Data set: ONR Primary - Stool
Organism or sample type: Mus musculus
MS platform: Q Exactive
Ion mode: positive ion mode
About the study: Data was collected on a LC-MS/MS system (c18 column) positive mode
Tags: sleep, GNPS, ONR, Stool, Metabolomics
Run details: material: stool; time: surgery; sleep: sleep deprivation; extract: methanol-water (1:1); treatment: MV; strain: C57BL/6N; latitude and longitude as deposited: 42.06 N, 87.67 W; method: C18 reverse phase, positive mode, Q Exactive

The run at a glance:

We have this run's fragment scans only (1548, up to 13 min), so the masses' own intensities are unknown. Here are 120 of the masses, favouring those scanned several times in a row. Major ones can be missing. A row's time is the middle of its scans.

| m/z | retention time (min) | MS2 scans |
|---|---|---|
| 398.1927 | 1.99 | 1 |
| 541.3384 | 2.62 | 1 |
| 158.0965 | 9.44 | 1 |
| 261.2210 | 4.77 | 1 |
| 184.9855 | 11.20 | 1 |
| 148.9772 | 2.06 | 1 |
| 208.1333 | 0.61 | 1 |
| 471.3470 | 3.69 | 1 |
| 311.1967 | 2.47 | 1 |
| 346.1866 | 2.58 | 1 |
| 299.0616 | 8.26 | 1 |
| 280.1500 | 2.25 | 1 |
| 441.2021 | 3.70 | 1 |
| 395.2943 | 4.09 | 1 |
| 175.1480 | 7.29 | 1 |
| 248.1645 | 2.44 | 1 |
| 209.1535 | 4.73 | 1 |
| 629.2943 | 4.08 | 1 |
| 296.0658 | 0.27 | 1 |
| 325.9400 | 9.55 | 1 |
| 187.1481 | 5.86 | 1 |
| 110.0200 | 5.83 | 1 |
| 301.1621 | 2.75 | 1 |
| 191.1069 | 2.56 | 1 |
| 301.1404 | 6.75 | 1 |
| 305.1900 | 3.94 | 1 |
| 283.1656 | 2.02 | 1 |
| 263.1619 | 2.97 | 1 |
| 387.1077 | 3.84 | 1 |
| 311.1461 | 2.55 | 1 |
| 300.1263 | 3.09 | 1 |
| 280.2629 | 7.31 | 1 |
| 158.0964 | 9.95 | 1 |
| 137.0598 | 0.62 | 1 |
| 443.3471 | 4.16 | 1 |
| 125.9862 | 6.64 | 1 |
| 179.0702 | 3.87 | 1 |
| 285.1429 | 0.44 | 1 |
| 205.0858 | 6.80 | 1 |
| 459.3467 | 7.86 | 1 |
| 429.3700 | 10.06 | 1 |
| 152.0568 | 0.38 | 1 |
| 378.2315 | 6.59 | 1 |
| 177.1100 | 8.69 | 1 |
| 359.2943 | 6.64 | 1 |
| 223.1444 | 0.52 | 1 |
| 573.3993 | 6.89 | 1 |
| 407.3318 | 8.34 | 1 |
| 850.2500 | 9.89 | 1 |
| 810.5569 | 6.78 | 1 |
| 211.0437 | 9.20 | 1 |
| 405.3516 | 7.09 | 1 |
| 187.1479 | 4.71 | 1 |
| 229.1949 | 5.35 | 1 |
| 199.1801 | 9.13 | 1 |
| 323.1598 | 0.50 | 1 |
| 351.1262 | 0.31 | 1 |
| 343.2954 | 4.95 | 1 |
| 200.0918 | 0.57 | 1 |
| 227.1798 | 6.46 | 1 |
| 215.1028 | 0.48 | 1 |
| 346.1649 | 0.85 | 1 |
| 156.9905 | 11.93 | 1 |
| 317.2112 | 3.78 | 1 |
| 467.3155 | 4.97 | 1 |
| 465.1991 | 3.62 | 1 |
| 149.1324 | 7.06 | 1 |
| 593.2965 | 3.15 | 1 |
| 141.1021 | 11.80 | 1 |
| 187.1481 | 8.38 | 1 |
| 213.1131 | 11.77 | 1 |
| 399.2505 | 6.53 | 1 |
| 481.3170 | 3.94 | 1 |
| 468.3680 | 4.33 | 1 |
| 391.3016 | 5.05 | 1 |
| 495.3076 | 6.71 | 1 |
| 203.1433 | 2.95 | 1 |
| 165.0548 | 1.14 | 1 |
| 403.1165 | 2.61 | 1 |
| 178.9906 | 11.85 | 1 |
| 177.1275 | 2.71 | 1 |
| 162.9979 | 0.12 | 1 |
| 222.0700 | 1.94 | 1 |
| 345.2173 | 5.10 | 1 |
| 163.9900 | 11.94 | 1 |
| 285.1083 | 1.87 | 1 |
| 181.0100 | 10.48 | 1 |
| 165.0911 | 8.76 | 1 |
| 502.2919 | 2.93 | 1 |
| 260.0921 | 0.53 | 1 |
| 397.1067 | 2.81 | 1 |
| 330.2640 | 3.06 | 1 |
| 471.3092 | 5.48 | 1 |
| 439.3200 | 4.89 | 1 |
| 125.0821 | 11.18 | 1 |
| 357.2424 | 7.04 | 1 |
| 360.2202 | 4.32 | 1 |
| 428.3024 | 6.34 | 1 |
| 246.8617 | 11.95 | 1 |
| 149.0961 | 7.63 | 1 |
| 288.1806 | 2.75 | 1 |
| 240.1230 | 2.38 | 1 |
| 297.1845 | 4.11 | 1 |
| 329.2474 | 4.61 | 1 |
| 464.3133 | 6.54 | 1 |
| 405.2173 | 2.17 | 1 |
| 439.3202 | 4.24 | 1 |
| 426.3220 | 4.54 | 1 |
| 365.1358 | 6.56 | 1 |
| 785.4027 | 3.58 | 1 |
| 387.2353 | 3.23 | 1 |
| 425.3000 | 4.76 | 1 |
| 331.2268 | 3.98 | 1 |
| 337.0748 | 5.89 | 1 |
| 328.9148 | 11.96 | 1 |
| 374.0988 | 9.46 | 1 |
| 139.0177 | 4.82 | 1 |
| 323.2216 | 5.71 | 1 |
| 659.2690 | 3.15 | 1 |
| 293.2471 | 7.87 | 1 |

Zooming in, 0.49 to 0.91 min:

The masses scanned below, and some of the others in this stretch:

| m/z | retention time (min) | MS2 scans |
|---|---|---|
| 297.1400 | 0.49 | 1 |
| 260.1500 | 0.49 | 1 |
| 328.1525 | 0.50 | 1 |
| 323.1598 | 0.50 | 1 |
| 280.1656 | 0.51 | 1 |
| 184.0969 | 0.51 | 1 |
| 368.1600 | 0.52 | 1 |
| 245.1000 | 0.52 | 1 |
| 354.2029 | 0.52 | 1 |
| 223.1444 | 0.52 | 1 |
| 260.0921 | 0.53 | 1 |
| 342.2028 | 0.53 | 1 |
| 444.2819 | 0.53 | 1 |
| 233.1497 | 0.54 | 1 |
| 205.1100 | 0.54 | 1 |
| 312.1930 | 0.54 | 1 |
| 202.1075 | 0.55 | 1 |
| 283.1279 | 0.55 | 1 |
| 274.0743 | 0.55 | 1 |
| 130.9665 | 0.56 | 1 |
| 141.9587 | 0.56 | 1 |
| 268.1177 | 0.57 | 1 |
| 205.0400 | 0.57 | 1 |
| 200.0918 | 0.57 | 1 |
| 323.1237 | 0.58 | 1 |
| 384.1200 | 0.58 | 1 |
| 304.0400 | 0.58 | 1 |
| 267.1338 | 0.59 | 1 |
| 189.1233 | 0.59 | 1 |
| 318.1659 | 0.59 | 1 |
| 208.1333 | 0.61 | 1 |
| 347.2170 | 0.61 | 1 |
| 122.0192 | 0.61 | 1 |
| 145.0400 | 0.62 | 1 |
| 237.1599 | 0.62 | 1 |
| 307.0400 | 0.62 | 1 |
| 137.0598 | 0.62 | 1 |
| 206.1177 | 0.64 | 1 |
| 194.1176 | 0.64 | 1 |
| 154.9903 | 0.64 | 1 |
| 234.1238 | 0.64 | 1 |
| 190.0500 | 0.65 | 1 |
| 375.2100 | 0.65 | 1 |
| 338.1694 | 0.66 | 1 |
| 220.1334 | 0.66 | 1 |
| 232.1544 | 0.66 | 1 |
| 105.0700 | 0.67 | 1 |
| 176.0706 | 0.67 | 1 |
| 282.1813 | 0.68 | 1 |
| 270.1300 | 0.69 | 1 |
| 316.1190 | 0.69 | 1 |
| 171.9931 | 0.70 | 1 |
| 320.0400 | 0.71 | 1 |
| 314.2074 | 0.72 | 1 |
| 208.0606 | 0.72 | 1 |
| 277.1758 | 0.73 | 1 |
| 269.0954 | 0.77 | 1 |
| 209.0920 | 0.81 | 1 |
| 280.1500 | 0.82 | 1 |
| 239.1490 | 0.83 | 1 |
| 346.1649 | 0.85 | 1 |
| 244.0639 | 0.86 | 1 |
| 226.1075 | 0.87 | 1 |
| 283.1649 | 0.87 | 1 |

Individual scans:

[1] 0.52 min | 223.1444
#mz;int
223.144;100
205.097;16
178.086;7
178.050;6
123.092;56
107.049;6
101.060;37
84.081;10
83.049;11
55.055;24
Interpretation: Ion formula probably C12H19N2O2+.
Peaks: 55.055: C4H7+ | 83.049: C5H7O+ | 84.081: C5H10N+ | 101.060: C5H9O2+ | 107.049: C7H7O+ | 123.092: C7H11N2+ | 178.086: C10H12NO2+ (loss of C2H7N) | 223.144: C12H19N2O2+ (precursor)

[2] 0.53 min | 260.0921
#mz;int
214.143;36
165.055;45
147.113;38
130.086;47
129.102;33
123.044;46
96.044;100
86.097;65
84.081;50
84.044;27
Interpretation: Ion formula probably C14H14NO4+.

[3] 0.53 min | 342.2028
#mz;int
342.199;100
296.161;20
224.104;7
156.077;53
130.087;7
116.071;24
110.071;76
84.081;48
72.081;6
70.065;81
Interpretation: Neutral losses: C2H6O to 296.161. By mass alone: 156.077 C6H10N3O2+, 130.087 C6H12NO2+, 116.071 C5H10NO2+, 110.071 C5H8N3+, 84.081 C5H10N+, 72.081 C4H10N+, 70.065 C4H8N+. Commonly read as 110.071 (histidine immonium), 84.081 (lysine or pipecolate immonium), 70.065 (proline immonium), though other structures fit. Tentative formulas, best first: C16H28N3O5+ 0.23. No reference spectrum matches.

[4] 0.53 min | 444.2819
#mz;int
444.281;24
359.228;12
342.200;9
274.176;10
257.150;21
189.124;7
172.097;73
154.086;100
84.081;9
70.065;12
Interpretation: By mass alone: 172.097 C8H14NO3+, 154.086 C8H12NO2+, 84.081 C5H10N+, 70.065 C4H8N+. No confident formula. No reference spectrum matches.

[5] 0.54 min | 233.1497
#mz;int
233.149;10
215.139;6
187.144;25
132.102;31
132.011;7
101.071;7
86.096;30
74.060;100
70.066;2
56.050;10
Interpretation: Likely formula C10H20N2O4 ([M+H]+, ion C10H21N2O4+).
Peaks: 56.050: C3H6N+ | 74.060: C3H8NO+ | 86.096: C5H12N+ | 101.071: C4H9N2O+ | 132.102: C6H14NO2+ | 187.144: C9H19N2O2+ (loss of CH2O2) | 215.139: C10H19N2O3+ (loss of H2O) | 233.149: C10H21N2O4+ (precursor)

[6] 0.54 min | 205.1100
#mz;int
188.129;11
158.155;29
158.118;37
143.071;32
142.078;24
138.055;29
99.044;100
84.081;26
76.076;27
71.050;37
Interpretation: By mass alone: 138.055 C7H8NO2+, 84.081 C5H10N+, 76.076 C3H10NO+, 71.050 C4H7O+. Commonly read as 84.081 (lysine or pipecolate immonium), though other structures fit. No confident formula. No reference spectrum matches.

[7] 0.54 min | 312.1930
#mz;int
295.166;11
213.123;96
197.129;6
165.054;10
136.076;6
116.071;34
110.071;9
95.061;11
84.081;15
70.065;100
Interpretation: Likely formula C15H25N3O4 ([M+H]+, ion C15H26N3O4+).
Ranked candidates for C15H25N3O4 [M+H]+: NCCCCC(=O)N1CCCC1C(=O)N1CCCC1C(=O)O (in silico), p=16% | Val-pro-pro, CC(C)C(N)C(=O)N1CCCC1C(=O)N1CCCC1C(=O)O, p=8% | not listed, p=76%
Peaks: 70.065: C4H8N+ | 84.081: C5H10N+ | 95.061: C5H7N2+ | 110.071: C5H8N3+ | 116.071: C5H10NO2+ | 136.076: C8H10NO+ | 165.054: C9H9O3+ | 197.129: C10H17N2O2+ | 213.123: C10H17N2O3+ (loss of C5H9NO) | 295.166: C15H23N2O4+ (loss of NH3)

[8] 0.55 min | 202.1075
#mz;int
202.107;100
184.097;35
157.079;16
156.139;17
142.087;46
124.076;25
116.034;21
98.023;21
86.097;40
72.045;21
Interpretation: The ion is C9H16NO4+.
Peaks: 72.045: C3H6NO+ | 86.097: C5H12N+ | 98.023: C4H4NO2+ | 116.034: C4H6NO3+ (loss of C5H10O) | 124.076: C7H10NO+ (loss of C2H6O3) | 142.087: C7H12NO2+ (loss of C2H4O2) | 184.097: C9H14NO3+ (loss of H2O) | 202.107: C9H16NO4+ (precursor)

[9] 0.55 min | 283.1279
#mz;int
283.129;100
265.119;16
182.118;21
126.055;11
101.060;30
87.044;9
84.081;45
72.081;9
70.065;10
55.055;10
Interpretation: Ion formula probably C13H19N2O5+. A better scan would help confirm this.
Peaks: 55.055: C4H7+ | 70.065: C4H8N+ | 72.081: C4H10N+ | 84.081: C5H10N+ | 87.044: C4H7O2+ | 101.060: C5H9O2+ | 126.055: C6H8NO2+ | 182.118: C10H16NO2+ | 265.119: C13H17N2O4+ (loss of H2O) | 283.129: C13H19N2O5+ (precursor)

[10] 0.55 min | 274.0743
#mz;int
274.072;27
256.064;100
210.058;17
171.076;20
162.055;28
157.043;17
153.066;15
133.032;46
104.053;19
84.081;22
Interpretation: Likely formula C11H15NO5S ([M+H]+, ion C11H16NO5S+).
Ranked candidates for C11H15NO5S [M+H]+: CSCCC(NC(=O)c1ccc(CO)o1)C(=O)O (in silico), p=16% | not listed, p=84%
Peaks: 84.081: C5H10N+ | 104.053: C4H10NS+ | 133.032: C5H9O2S+ | 162.055: C9H8NO2+ | 210.058: C10H12NO2S+ (loss of CH2O2 + H2O) | 256.064: C11H14NO4S+ (loss of H2O) | 274.072: C11H16NO5S+ (precursor)

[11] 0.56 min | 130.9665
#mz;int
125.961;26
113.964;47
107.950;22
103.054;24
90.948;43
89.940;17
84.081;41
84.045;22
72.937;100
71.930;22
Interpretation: Likely inorganic or metal-containing ion.

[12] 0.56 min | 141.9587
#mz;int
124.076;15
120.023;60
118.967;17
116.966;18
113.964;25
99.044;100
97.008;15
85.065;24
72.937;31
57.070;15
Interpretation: Probably not a sample metabolite as such: iron adduct ion, FeC3H4NO2+. A better scan would help confirm this.

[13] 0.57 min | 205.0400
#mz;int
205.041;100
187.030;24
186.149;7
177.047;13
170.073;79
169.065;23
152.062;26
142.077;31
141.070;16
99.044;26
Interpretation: Likely formula C12H9ClO ([M+H]+, ion C12H10ClO+).
Peaks: 141.070: C11H9+ (loss of CHClO) | 142.077: C11H10+• | 152.062: C12H8+• | 169.065: C12H9O+ (loss of HCl) | 170.073: C12H10O+• | 177.047: C11H10Cl+ (loss of CO) | 187.030: C12H8Cl+ (loss of H2O) | 205.041: C12H10ClO+ (precursor)

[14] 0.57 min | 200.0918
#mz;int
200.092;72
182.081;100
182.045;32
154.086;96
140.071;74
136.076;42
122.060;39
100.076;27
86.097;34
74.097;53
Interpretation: The ion is C9H14NO4+.
Peaks: 86.097: C5H12N+ | 100.076: C5H10NO+ | 122.060: C7H8NO+ (loss of C2H6O3) | 136.076: C8H10NO+ (loss of CH2O2 + H2O) | 140.071: C7H10NO2+ (loss of C2H4O2) | 154.086: C8H12NO2+ (loss of CH2O2) | 182.081: C9H12NO3+ (loss of H2O) | 200.092: C9H14NO4+ (precursor)

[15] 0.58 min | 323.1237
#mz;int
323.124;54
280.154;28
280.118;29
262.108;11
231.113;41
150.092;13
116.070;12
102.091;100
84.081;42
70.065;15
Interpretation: Neutral losses: HNCO to 280.118. Tentative formulas, best first: C15H19N2O6+ 0.84. Top candidate: [M+H]+ of C15H18N2O6. If C15H19N2O6+: fragment formulas: 280.118 C14H18NO5+, 262.108 C14H16NO4+, 231.113 C13H15N2O2+, 150.092 C9H12NO+, 116.070 C5H10NO2+, 102.091 C5H12NO+, 84.081 C5H10N+, 70.065 C4H8N+. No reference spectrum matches.

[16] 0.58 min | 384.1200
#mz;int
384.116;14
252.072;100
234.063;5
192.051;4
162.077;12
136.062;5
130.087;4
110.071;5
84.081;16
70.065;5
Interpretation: By mass alone: 136.062 C5H6N5+, 84.081 C5H10N+, 70.065 C4H8N+. Commonly read as 84.081 (lysine or pipecolate immonium), though other structures fit. No confident formula. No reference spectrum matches.

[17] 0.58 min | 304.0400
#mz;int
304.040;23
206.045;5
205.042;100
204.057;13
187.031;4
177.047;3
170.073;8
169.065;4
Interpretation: Probably not a sample metabolite as such: calcium adduct ion, CaC17H12O3+.

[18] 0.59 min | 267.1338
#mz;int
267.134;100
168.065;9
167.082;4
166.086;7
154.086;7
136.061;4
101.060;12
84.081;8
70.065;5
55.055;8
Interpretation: The ion is C13H19N2O4+.
Peaks: 55.055: C4H7+ | 70.065: C4H8N+ | 84.081: C5H10N+ | 101.060: C5H9O2+ | 136.061: C4H10NO4+ | 154.086: C8H12NO2+ | 166.086: C9H12NO2+ | 167.082: C8H11N2O2+ | 168.065: C8H10NO3+ (loss of C5H9NO) | 267.134: C13H19N2O4+ (precursor)

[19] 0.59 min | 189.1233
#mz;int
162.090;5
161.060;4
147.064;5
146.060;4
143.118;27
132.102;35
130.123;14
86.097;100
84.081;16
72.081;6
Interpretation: Likely formula C8H16N2O3 ([M+H]+, ion C8H17N2O3+). Likely class: Carboxylic acids and derivatives.
Ranked candidates for C8H16N2O3 [M+H]+: Gly-Ile, CCC(C)C(NC(=O)CN)C(=O)O, p=15% | Gly-Leu, CC(C)CC(NC(=O)CN)C(=O)O, p=12% | not listed, p=73%
Peaks: 72.081: C4H10N+ | 84.081: C5H10N+ | 86.097: C5H12N+ | 130.123: C7H16NO+ (loss of CHNO2) | 132.102: C6H14NO2+ (loss of C2H3NO) | 143.118: C7H15N2O+ (loss of CH2O2)

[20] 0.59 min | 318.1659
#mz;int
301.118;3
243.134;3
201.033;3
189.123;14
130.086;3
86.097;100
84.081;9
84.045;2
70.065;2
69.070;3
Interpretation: Likely formula C13H23N3O6 ([M+H]+, ion C13H24N3O6+).
Ranked candidates for C13H23N3O6 [M+H]+: gamma-Glu-Leu-Gly, CC(C)CC(NC(=O)CCC(N)C(=O)O)C(=O)NCC(=O)O, p=17% | not listed, p=83%
Peaks: 84.081: C5H10N+ | 86.097: C5H12N+ | 189.123: C8H17N2O3+

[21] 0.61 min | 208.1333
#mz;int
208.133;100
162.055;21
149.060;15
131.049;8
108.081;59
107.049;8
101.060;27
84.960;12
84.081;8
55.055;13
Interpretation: The ion is C12H18NO2+.
Peaks: 55.055: C4H7+ | 84.081: C5H10N+ | 101.060: C5H9O2+ | 107.049: C7H7O+ | 108.081: C7H10N+ | 131.049: C9H7O+ | 149.060: C9H9O2+ (loss of C3H9N) | 208.133: C12H18NO2+ (precursor)

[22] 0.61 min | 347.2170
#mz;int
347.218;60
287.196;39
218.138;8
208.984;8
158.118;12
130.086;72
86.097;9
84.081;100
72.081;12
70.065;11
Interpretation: Likely formula C16H30N2O6 ([M+H]+, ion C16H31N2O6+).
Peaks: 70.065: C4H8N+ | 72.081: C4H10N+ | 84.081: C5H10N+ | 86.097: C5H12N+ | 130.086: C6H12NO2+ | 158.118: C8H16NO2+ | 218.138: C10H20NO4+ | 287.196: C14H27N2O4+ (loss of C2H4O2) | 347.218: C16H31N2O6+ (precursor)

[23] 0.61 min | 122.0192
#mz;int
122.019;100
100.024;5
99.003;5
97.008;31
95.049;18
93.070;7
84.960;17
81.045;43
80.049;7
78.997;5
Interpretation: No confident formula. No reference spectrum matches.

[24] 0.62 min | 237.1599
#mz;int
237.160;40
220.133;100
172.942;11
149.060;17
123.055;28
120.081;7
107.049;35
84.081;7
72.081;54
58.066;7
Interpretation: Tentatively N-(4-aminobutyl)-3-(4-hydroxyphenyl)propanimidic acid, NCCCCNC(=O)CCc1ccc(O)cc1 (C13H20N2O2, [M+H]+).
Ranked candidates for C13H20N2O2 [M+H]+: N-(4-aminobutyl)-3-(4-hydroxyphenyl)propanimidic acid, NCCCCNC(=O)CCc1ccc(O)cc1, p=61% | N-(4-aminobutyl)-3-(2-hydroxyphenyl)propanamide, NCCCCNC(=O)CCc1ccccc1O, p=4% | not listed, p=35%
Peaks: 58.066: C3H8N+ | 72.081: C4H10N+ | 84.081: C5H10N+ | 107.049: C7H7O+ | 120.081: C8H10N+ | 123.055: C6H7N2O+ | 149.060: C9H9O2+ (loss of C4H12N2) | 220.133: C13H18NO2+ (loss of NH3) | 237.160: C13H21N2O2+ (precursor)

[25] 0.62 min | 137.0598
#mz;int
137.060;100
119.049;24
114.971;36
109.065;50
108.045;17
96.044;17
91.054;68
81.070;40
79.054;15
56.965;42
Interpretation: The ion is C8H9O2+.
Peaks: 79.054: C6H7+ (loss of C2H2O2) | 81.070: C6H9+ (loss of C2O2) | 91.054: C7H7+ (loss of CH2O2) | 109.065: C7H9O+ (loss of CO) | 119.049: C8H7O+ (loss of H2O) | 137.060: C8H9O2+ (precursor)

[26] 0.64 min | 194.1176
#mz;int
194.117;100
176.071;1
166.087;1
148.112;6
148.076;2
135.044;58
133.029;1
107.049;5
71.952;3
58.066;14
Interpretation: [M]+ of C11H16NO2; a weak lead is (4-carboxyphenyl)methyl-trimethylazanium, C[N+](C)(C)Cc1ccc(C(=O)O)cc1 or something close to it.
Ranked candidates for C11H16NO2 [M]+: (4-carboxyphenyl)methyl-trimethylazanium, C[N+](C)(C)Cc1ccc(C(=O)O)cc1, p=49% | (3-carboxyphenyl)methyl-trimethylazanium, C[N+](C)(C)Cc1cccc(C(=O)O)c1, p=6% | not listed, p=45%
Peaks: 58.066: C3H8N+ | 107.049: C7H7O+ (loss of C4H9NO) | 135.044: C8H7O2+ (loss of C3H9N) | 148.112: C10H14N+ (loss of CH2O2) | 194.117: C11H16NO2+ (precursor)

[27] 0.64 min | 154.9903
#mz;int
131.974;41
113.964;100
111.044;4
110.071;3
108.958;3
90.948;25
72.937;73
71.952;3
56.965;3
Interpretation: Likely inorganic or metal-containing ion.

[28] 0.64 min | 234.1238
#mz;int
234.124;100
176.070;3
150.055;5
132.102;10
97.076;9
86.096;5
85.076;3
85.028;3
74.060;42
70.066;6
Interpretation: Ion formula probably C12H16N3O2+. The call may need more than this one scan.
Peaks: 70.066: C4H8N+ | 74.060: C3H8NO+ | 85.028: C4H5O2+ | 85.076: C4H9N2+ | 86.096: C5H12N+ | 97.076: C5H9N2+ | 150.055: C8H8NO2+ (loss of C4H8N2) | 176.070: C10H10NO2+ (loss of C2H6N2) | 234.124: C12H16N3O2+ (precursor)

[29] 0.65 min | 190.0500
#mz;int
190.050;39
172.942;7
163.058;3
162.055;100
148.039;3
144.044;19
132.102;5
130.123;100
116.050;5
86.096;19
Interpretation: The ion is C10H8NO3+.
Peaks: 116.050: C8H6N+ (loss of C2H2O3) | 144.044: C9H6NO+ (loss of CH2O2) | 162.055: C9H8NO2+ (loss of CO) | 190.050: C10H8NO3+ (precursor)

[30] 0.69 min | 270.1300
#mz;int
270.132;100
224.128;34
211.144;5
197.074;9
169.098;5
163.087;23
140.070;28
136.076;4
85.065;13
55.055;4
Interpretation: By mass alone: 85.065 C5H9O+, 55.055 C4H7+. No confident formula. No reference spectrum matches.

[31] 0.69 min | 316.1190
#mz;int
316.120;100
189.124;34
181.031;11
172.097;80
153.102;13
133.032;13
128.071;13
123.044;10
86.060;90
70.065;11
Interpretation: By mass alone: 153.102 C8H13N2O+, 128.071 C6H10NO2+, 123.044 C7H7O2+, 86.060 C4H8NO+, 70.065 C4H8N+. No confident formula. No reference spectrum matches.

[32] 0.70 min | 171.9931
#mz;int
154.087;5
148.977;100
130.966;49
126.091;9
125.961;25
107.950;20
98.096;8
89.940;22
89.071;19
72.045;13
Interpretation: Likely inorganic or metal-containing ion.

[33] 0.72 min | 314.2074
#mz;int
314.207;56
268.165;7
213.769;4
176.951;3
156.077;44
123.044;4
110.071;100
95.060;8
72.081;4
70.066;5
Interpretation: Likely formula C15H27N3O4 ([M+H]+, ion C15H28N3O4+). A better scan would help confirm this.
Peaks: 70.066: C4H8N+ | 95.060: C5H7N2+ | 110.071: C5H8N3+ | 123.044: C7H7O2+ | 156.077: C6H10N3O2+ | 268.165: C13H22N3O3+ (loss of C2H6O) | 314.207: C15H28N3O4+ (precursor)

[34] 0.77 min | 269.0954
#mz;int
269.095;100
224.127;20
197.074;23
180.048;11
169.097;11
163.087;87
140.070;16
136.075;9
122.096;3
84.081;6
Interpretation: Tentative formulas, best first: C12H17N2O3S+ 0.90. Top candidate: [M+H]+ of C12H16N2O3S. If C12H17N2O3S+: assigned ions: 197.074 C9H13N2OS+, 180.048 C9H10NOS+, 169.097 C8H13N2O2+, 163.087 C9H11N2O+, 140.070 C7H10NO2+, 136.075 C8H10NO+, 84.081 C5H10N+. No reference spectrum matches.

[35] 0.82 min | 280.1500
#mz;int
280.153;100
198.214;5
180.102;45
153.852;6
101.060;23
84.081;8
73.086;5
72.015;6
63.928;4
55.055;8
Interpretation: By mass alone: 101.060 C5H9O2+, 84.081 C5H10N+, 55.055 C4H7+. Commonly read as 84.081 (lysine or pipecolate immonium), though other structures fit. No confident formula. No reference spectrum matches.

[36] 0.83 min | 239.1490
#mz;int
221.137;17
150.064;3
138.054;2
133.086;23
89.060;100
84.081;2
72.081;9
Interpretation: The ion is C10H23O6+.
Peaks: 89.060: C4H9O2+ | 133.086: C6H13O3+ | 221.137: C10H21O5+ (loss of H2O)

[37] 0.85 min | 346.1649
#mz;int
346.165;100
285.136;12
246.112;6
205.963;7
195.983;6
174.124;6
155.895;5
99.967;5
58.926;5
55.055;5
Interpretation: Ion formula probably C19H24NO5+. A better scan would help confirm this.

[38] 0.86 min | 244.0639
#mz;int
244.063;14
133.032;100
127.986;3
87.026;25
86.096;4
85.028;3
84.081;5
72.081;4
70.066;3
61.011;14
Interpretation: Ion formula probably C10H14NO4S+. A better scan would help confirm this.
Peaks: 61.011: C2H5S+ | 72.081: C4H10N+ | 84.081: C5H10N+ | 87.026: C4H7S+ | 133.032: C5H9O2S+ | 244.063: C10H14NO4S+ (precursor)

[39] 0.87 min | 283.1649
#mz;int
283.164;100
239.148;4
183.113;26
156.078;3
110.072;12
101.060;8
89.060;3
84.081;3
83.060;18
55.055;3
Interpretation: Ion formula probably C14H23N2O4+. A better scan would help confirm this.
Peaks: 55.055: C4H7+ | 83.060: C4H7N2+ | 84.081: C5H10N+ | 101.060: C5H9O2+ | 183.113: C9H15N2O2+ | 283.164: C14H23N2O4+ (precursor)

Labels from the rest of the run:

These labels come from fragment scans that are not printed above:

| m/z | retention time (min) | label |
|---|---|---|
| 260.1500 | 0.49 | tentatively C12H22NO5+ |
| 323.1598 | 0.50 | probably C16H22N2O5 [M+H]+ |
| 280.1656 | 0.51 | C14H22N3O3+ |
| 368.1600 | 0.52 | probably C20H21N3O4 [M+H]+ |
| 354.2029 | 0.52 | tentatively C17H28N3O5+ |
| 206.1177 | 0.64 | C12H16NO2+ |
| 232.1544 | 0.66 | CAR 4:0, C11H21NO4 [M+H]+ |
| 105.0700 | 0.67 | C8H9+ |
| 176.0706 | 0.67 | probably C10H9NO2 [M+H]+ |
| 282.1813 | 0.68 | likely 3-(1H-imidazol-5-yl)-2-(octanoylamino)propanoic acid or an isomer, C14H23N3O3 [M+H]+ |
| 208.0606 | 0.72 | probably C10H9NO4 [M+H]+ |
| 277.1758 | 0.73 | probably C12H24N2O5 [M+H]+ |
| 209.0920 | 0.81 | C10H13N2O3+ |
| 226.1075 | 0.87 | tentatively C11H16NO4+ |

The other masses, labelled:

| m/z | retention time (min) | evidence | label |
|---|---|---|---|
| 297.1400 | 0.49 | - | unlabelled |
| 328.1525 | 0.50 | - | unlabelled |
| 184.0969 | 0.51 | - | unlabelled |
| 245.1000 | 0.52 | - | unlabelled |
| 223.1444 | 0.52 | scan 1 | tentatively C12H19N2O2+ |
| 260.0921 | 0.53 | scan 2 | tentatively C14H14NO4+ |
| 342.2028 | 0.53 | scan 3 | unlabelled |
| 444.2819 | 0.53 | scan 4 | unlabelled |
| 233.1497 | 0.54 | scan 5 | probably C10H20N2O4 [M+H]+ |
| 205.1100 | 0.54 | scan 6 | unlabelled |
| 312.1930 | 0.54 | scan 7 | probably C15H25N3O4 [M+H]+ |
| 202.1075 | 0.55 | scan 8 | C9H16NO4+ |
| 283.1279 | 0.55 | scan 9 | tentatively C13H19N2O5+ |
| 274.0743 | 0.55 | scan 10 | probably C11H15NO5S [M+H]+ |
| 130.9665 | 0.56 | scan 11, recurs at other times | probably an inorganic or metal-containing ion (perhaps background, or a peak's tail) |
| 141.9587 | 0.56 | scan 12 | probably an iron adduct ion |
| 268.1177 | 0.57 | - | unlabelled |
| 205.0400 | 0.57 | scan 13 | probably C12H9ClO [M+H]+ |
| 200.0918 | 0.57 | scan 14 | C9H14NO4+ |
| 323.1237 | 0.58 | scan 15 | unlabelled |
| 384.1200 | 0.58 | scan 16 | unlabelled |
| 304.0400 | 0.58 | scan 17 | probably a calcium adduct ion |
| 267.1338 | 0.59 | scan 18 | C13H19N2O4+ |
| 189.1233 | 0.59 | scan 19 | probably C8H16N2O3 [M+H]+ |
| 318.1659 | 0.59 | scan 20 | probably C13H23N3O6 [M+H]+ |
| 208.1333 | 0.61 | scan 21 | C12H18NO2+ |
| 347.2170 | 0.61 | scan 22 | probably C16H30N2O6 [M+H]+ |
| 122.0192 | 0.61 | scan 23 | unlabelled |
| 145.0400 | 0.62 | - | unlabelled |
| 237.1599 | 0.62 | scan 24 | tentatively N-(4-aminobutyl)-3-(4-hydroxyphenyl)propanimidic acid, C13H20N2O2 [M+H]+ |
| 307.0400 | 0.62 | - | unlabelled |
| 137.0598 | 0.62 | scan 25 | C8H9O2+ |
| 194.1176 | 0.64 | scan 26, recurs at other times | tentatively (4-carboxyphenyl)methyl-trimethylazanium or an isomer, C11H16NO2 [M]+, usually a lab contaminant (perhaps background, or a peak's tail) |
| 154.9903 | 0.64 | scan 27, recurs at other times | probably an inorganic or metal-containing ion (perhaps background, or a peak's tail) |
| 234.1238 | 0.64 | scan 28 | tentatively C12H16N3O2+ |
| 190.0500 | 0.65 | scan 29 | C10H8NO3+ |
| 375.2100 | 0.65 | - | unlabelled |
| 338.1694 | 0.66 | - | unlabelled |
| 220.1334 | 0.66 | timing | probably [M+H-NH3]+ of the molecule that gives 237.1599 (C13H20N2O2) |
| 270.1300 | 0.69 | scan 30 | unlabelled |
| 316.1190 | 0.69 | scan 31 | unlabelled |
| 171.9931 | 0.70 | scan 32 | probably an inorganic or metal-containing ion |
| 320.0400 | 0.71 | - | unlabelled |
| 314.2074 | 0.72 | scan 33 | probably C15H27N3O4 [M+H]+ |
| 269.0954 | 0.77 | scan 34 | unlabelled |
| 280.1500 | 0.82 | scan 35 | unlabelled |
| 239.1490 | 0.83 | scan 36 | C10H23O6+ |
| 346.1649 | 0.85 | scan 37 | tentatively C19H24NO5+ |
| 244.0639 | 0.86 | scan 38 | tentatively C10H14NO4S+ |
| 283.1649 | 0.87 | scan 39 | tentatively C14H23N2O4+ |

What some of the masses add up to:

- At 0.62 min, 2 masses probably come from one molecule, tentatively N-(4-aminobutyl)-3-(4-hydroxyphenyl)propanimidic acid (C13H20N2O2): 237.1599 [M+H]+ and 220.1334 [M+H-NH3]+.